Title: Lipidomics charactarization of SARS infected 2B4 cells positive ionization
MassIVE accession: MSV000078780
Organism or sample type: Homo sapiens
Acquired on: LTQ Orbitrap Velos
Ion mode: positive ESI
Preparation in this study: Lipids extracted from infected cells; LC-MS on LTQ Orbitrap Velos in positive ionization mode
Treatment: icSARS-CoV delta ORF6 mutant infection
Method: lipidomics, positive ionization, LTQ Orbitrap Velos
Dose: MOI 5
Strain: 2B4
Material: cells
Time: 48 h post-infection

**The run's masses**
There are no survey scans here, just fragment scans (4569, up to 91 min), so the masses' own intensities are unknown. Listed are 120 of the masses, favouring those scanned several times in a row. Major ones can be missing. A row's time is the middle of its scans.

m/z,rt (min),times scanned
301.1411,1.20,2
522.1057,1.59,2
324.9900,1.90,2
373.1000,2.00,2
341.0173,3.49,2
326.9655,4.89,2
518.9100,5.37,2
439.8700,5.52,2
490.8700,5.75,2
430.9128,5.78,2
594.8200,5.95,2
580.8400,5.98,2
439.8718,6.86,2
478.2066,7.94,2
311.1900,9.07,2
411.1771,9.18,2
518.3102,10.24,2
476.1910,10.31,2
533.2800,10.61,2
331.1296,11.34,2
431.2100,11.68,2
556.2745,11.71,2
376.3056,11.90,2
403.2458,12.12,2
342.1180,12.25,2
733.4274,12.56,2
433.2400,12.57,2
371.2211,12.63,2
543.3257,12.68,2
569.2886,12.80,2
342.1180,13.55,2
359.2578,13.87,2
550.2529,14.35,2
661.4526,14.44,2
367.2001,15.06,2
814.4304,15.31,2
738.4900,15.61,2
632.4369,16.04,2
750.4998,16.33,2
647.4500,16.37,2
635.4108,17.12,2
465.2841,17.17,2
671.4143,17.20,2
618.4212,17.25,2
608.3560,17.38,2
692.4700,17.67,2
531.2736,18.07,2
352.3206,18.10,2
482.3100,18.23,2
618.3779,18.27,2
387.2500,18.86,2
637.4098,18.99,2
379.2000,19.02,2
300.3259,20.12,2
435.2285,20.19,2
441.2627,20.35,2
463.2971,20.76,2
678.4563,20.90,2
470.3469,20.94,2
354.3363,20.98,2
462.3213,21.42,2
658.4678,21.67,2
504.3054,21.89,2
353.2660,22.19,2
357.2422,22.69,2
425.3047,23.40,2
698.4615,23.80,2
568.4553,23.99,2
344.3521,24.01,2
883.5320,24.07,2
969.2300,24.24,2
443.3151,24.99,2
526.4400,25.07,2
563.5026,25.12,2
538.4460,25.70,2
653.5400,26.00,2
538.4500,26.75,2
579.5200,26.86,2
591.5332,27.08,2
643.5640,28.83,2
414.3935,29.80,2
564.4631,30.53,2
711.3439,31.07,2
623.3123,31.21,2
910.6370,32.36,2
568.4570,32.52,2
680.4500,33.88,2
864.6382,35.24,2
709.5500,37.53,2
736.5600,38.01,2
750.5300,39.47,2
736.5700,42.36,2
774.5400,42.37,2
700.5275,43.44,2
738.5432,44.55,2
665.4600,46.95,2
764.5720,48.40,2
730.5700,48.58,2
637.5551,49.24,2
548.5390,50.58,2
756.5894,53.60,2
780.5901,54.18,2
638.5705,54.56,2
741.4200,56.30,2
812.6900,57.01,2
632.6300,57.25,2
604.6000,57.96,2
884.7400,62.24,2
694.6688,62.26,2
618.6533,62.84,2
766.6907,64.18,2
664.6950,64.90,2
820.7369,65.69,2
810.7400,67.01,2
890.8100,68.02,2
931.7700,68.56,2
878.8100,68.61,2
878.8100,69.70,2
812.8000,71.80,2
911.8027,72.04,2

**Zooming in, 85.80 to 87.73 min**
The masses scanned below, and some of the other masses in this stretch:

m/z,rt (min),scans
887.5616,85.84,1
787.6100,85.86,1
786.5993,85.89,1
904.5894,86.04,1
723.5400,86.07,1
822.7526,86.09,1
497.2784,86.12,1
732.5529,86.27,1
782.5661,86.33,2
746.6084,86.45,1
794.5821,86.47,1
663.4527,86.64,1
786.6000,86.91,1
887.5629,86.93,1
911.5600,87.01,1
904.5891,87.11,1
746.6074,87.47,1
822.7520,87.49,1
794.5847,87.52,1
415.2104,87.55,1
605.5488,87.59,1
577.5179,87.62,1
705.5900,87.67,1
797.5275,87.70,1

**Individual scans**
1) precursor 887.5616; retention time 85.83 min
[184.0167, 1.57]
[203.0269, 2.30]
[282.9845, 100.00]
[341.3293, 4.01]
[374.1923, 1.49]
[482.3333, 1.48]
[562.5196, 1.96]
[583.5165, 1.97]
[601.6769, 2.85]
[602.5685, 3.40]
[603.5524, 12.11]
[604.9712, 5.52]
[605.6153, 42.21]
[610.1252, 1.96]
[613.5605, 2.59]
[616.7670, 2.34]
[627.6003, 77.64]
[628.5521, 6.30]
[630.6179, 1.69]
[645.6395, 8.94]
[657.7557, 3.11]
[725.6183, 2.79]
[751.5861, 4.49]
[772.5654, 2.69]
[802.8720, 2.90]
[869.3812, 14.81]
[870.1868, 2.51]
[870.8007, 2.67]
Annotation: A weak lead: PI 38:4, C47H83O13P, [M+H]+. A better scan would help confirm this.
Peak formulas, by exact mass:
  m/z 282.9845 C7H8O10P+
  m/z 603.5524 C43H71O+

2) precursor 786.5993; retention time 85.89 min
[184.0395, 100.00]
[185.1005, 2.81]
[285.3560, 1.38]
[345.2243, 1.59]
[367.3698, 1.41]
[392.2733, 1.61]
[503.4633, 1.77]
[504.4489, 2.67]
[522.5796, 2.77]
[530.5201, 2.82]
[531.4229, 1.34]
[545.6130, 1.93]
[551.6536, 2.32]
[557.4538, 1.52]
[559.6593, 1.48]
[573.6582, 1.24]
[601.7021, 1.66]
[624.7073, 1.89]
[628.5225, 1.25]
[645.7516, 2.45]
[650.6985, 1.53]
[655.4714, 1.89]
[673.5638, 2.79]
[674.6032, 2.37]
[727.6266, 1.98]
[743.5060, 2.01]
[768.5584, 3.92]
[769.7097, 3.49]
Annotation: Tentative composition C44H85NO8P+. Class: Glycerophospholipids.
Peak formulas, by exact mass:
  m/z 184.0395 C11H6NO2+

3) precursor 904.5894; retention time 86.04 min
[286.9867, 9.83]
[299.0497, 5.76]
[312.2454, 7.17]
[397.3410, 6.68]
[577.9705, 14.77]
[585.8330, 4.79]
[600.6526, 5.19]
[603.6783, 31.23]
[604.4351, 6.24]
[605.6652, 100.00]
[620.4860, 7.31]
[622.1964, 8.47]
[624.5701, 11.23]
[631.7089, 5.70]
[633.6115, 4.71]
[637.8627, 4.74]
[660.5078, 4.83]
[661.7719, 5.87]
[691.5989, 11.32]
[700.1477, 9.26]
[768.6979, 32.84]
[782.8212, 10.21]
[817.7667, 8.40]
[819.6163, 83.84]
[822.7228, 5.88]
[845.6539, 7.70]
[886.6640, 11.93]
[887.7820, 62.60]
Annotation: Tentative composition C47H87NO13P+.

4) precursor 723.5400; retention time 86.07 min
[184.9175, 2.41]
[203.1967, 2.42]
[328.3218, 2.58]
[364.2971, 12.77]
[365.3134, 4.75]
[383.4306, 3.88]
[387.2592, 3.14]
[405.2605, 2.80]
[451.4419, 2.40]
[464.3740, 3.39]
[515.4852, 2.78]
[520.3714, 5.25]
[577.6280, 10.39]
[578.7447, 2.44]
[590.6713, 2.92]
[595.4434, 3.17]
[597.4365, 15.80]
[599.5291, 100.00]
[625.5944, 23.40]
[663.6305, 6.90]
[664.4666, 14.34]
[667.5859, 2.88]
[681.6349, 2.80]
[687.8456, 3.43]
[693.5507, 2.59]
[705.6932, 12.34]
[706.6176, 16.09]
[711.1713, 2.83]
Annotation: Mass differences fit C3H9N to 664.4666. Formula candidates: C39H77N2NaO6P+ 0.10. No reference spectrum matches.

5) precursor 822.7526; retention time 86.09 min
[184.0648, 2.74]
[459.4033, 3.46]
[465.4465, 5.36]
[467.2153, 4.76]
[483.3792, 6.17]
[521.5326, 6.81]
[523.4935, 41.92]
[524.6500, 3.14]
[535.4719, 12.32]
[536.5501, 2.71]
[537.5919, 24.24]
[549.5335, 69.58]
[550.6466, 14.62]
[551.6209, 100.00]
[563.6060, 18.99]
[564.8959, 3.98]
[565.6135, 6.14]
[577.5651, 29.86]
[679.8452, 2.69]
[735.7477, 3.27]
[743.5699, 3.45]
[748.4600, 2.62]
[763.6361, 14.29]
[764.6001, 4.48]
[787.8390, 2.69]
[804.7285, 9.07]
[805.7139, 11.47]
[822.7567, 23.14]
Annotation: Tentative composition C51H100NO6+.

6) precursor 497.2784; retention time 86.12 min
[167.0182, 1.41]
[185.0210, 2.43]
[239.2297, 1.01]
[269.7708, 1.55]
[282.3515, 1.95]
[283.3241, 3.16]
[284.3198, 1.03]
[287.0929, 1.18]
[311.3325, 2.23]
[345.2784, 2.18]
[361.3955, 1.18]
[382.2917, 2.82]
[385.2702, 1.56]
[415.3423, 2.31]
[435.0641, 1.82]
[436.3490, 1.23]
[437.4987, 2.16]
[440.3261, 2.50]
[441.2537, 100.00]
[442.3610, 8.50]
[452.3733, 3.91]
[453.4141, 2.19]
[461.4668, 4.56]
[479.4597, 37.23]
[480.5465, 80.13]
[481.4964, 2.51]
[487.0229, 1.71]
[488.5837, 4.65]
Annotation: The ion is C28H43NaO4P+. Another ion of the same compound would help confirm this.

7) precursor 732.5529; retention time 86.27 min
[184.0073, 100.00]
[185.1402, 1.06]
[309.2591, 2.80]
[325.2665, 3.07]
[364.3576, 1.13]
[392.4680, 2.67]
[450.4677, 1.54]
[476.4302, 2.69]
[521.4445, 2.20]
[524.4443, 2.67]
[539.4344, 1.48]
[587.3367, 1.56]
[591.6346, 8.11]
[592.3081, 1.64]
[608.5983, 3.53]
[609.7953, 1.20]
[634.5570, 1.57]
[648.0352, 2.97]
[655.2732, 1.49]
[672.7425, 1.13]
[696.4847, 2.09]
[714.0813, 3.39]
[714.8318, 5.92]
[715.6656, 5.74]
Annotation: Tentative composition C40H79NO8P+.

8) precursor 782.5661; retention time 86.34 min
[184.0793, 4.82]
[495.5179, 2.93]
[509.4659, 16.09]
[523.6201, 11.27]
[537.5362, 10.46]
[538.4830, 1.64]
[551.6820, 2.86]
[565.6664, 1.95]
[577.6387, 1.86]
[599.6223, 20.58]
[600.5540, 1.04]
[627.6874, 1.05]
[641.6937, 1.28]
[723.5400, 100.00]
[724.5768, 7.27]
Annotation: The ion is C42H82NNaO8P+. A better scan would help confirm this. Much of the strong signal is not assigned to this ion.

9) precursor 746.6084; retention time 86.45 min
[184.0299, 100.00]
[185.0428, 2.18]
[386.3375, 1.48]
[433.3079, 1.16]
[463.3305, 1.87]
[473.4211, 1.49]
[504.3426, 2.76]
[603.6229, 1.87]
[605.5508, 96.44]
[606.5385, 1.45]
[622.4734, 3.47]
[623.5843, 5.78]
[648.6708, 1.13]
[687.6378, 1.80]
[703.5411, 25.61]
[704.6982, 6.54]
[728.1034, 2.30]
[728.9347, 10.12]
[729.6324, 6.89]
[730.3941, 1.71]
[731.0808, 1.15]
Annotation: Formula candidates: C49H80NO4+ 0.21. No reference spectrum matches.

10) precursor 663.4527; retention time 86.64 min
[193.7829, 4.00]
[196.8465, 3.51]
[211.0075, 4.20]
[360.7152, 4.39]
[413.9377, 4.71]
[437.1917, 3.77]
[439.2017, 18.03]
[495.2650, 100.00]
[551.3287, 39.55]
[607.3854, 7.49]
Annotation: [M+H]+ of C42H63O4P; probably Tris(2,4-di-tert-butylphenyl)phosphate, CC(C)(C)c1ccc(OP(=O)(Oc2ccc(C(C)(C)C)cc2C(C)(C)C)Oc2ccc(C(C)(C)C)cc2C(C)(C)C)c(C(C)(C)C)c1 or a near isomer. Class: Organic phosphoric acids and derivatives.
Peak formulas, by exact mass:
  m/z 439.2017 C26H32O4P+
  m/z 495.2650 C30H40O4P+
  m/z 551.3287 C34H48O4P+
Chance of each structure for C42H63O4P [M+H]+:
  Tris(2,4-di-tert-butylphenyl)phosphate, CC(C)(C)c1ccc(OP(=O)(Oc2ccc(C(C)(C)C)cc2C(C)(C)C)Oc2ccc(C(C)(C)C)cc2C(C)(C)C)c(C(C)(C)C)c1: 0.43
  tris(3,5-ditert-butylphenyl) phosphate, CC(C)(C)c1cc(OP(=O)(Oc2cc(C(C)(C)C)cc(C(C)(C)C)c2)Oc2cc(C(C)(C)C)cc(C(C)(C)C)c2)cc(C(C)(C)C)c1: 0.04
  something else: 0.53

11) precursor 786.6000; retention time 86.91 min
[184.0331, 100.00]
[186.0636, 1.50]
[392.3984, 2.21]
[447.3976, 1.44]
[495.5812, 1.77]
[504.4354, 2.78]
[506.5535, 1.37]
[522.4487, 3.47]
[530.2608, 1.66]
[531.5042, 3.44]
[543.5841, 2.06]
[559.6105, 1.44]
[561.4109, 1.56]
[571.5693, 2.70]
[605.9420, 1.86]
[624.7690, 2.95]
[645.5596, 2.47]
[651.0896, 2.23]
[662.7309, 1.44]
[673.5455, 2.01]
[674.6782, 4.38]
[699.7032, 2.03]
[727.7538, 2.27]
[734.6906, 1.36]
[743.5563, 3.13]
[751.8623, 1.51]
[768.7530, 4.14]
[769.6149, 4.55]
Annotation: Tentative composition C44H85NO8P+.

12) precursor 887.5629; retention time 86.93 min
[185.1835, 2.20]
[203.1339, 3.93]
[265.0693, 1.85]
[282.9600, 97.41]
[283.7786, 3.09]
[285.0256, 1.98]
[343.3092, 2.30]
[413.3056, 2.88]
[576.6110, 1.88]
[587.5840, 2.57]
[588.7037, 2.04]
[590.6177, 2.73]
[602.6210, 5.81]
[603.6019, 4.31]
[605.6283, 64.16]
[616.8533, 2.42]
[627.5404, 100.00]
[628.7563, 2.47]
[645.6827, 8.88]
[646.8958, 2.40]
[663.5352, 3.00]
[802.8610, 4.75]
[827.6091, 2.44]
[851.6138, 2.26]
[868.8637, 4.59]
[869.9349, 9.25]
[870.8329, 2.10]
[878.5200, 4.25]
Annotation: Tentative composition C47H84O13P+.

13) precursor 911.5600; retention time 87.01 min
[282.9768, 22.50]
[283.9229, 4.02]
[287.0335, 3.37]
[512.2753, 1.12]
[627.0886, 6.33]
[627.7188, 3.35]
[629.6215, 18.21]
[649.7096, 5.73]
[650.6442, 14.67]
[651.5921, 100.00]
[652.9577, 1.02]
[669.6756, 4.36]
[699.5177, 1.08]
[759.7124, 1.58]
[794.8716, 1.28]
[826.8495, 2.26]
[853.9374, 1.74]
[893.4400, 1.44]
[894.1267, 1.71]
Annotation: A weak lead: PI 40:6, C49H83O13P, [M+H]+. A better scan would help confirm this.
Peak formulas, by exact mass:
  m/z 629.6215 C43H81O2+
  m/z 651.5921 C41H79O5+

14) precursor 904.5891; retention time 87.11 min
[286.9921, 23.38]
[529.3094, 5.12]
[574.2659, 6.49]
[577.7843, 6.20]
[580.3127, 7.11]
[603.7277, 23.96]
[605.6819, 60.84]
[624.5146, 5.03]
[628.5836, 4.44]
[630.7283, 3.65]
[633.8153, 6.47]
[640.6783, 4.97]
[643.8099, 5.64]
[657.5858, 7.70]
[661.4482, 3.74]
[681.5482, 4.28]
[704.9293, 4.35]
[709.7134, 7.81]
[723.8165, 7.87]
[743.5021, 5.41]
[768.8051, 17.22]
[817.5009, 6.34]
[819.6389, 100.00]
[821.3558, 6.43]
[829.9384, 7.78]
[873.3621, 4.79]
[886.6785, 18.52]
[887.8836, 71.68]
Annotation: Tentative composition C47H87NO13P+. Much of the strong signal is not assigned to this ion.

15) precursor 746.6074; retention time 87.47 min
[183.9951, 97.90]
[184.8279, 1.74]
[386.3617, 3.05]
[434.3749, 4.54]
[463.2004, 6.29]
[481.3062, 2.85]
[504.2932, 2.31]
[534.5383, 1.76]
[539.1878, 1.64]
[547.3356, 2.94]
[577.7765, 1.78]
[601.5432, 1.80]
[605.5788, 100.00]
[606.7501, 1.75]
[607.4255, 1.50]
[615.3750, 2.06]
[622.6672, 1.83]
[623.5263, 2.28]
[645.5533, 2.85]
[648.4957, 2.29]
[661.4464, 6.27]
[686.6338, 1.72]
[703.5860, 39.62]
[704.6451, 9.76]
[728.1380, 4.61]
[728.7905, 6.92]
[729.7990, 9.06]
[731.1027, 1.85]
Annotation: Formula candidates: C42H85NO7P+ 0.17. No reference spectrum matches.

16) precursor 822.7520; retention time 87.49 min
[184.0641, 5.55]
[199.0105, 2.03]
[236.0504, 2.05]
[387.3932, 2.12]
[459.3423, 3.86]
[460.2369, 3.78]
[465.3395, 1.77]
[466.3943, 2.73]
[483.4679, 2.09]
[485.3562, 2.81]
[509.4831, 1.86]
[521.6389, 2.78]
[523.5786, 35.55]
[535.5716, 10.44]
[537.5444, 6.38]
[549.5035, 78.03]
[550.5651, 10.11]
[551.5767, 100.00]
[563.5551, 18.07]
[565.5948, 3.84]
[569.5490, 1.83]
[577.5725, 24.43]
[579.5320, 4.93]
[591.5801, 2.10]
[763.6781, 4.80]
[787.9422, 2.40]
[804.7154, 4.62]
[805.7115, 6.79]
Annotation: Tentative composition C51H100NO6+.

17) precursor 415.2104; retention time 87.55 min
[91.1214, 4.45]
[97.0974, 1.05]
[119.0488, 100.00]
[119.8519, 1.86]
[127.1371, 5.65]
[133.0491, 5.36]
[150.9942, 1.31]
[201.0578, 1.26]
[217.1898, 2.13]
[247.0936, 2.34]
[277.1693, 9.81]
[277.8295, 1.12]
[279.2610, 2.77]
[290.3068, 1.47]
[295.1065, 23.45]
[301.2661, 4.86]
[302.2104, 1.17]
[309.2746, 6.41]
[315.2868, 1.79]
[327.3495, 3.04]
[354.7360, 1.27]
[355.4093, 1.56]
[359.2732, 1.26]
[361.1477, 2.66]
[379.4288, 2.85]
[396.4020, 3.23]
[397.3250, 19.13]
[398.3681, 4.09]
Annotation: Tentative composition C24H31O6+.
Peak formulas, by exact mass:
  m/z 119.0488 C8H7O+
  m/z 133.0491 C5H9O4+
Chance of each structure for C24H30O6 [M+H]+:
  Cc1cccc(C(=O)OOC(C)(C)CCC(C)(C)OOC(=O)c2cccc(C)c2)c1: 0.10
  something else: 0.90

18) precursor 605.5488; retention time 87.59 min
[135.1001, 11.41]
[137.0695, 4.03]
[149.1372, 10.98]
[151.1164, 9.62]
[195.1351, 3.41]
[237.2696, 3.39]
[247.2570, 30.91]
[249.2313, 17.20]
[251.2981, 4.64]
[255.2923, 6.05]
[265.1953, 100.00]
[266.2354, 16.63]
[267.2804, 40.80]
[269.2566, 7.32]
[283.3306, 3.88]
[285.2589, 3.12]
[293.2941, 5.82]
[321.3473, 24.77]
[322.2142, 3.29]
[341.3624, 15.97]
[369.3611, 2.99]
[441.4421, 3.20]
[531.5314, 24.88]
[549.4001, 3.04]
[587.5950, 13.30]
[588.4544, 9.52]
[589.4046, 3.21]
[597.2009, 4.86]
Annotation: Tentative composition C39H73O4+.

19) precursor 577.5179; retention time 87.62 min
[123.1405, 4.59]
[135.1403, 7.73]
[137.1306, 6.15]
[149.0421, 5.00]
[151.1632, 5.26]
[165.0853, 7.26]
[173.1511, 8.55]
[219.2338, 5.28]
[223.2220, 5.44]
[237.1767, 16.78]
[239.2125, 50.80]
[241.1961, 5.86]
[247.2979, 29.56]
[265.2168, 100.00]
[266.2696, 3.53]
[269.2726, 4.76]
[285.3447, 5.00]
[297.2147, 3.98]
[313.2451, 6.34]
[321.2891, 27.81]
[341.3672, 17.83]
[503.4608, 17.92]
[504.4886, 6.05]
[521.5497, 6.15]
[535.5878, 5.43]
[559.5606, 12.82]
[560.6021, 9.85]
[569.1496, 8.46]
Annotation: Tentative composition C37H69O4+.

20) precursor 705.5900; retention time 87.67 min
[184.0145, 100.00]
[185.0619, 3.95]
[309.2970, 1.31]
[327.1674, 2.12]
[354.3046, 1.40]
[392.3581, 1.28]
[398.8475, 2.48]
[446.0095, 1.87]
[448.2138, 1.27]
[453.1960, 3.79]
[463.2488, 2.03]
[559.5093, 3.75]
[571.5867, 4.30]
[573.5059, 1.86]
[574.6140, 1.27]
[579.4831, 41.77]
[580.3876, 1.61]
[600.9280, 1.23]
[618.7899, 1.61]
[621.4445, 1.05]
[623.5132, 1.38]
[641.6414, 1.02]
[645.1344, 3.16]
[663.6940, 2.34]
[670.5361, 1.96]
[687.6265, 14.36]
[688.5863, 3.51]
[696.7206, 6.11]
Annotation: Tentative composition C39H82N2O6P+.

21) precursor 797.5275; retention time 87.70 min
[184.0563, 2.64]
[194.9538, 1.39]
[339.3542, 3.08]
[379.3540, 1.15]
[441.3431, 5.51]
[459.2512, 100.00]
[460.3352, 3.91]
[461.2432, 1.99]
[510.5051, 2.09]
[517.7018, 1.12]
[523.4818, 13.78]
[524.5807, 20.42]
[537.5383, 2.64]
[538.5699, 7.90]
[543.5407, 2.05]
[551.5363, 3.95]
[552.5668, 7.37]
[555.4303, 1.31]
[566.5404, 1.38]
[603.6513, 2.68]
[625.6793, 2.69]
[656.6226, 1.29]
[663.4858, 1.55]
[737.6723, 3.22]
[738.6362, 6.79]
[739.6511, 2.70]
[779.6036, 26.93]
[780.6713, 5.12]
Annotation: Likely formula C42H79O10P ([M+Na]+, ion C42H79NaO10P+). Class: Glycerophospholipids. A better scan would help confirm this.
Peak formulas, by exact mass:
  m/z 459.2512 C23H40O7P+

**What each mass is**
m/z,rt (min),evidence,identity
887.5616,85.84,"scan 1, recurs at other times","tentatively PI 38:4, C47H83O13P [M+H]+ (perhaps background, or a peak's tail)"
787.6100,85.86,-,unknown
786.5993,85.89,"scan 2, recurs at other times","tentatively C44H85NO8P+ (perhaps background, or a peak's tail)"
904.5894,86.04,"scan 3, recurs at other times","tentatively C47H87NO13P+ (perhaps background, or a peak's tail)"
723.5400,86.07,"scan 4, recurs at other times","unknown (perhaps background, or a peak's tail)"
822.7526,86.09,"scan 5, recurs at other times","tentatively C51H100NO6+ (perhaps background, or a peak's tail)"
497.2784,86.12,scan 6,probably C28H43NaO4P+
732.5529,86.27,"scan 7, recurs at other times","tentatively C40H79NO8P+ (perhaps background, or a peak's tail)"
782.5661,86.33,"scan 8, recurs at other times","probably C42H82NNaO8P+ (the spectrum may be mixed) (perhaps background, or a peak's tail)"
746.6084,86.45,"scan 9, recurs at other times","unknown (perhaps background, or a peak's tail)"
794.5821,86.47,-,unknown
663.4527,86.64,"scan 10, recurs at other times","likely Tris(2,4-di-tert-butylphenyl)phosphate or an isomer, C42H63O4P [M+H]+, usually a lab contaminant (perhaps background, or a peak's tail)"
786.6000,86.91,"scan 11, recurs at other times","tentatively C44H85NO8P+ (perhaps background, or a peak's tail)"
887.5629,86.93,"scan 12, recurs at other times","tentatively C47H84O13P+ (perhaps background, or a peak's tail)"
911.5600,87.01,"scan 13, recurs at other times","tentatively PI 40:6, C49H83O13P [M+H]+ (perhaps background, or a peak's tail)"
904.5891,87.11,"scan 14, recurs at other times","tentatively C47H87NO13P+ (the spectrum may be mixed) (perhaps background, or a peak's tail)"
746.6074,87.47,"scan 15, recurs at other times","unknown (perhaps background, or a peak's tail)"
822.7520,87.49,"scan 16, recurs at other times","tentatively C51H100NO6+ (perhaps background, or a peak's tail)"
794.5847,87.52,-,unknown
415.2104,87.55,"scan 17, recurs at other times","tentatively C24H31O6+ (perhaps background, or a peak's tail)"
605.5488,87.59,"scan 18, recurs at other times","tentatively C39H73O4+ (perhaps background, or a peak's tail)"
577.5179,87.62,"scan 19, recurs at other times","tentatively C37H69O4+ (perhaps background, or a peak's tail)"
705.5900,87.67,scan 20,tentatively C39H82N2O6P+
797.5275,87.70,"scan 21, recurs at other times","probably C42H79O10P [M+Na]+ (perhaps background, or a peak's tail)"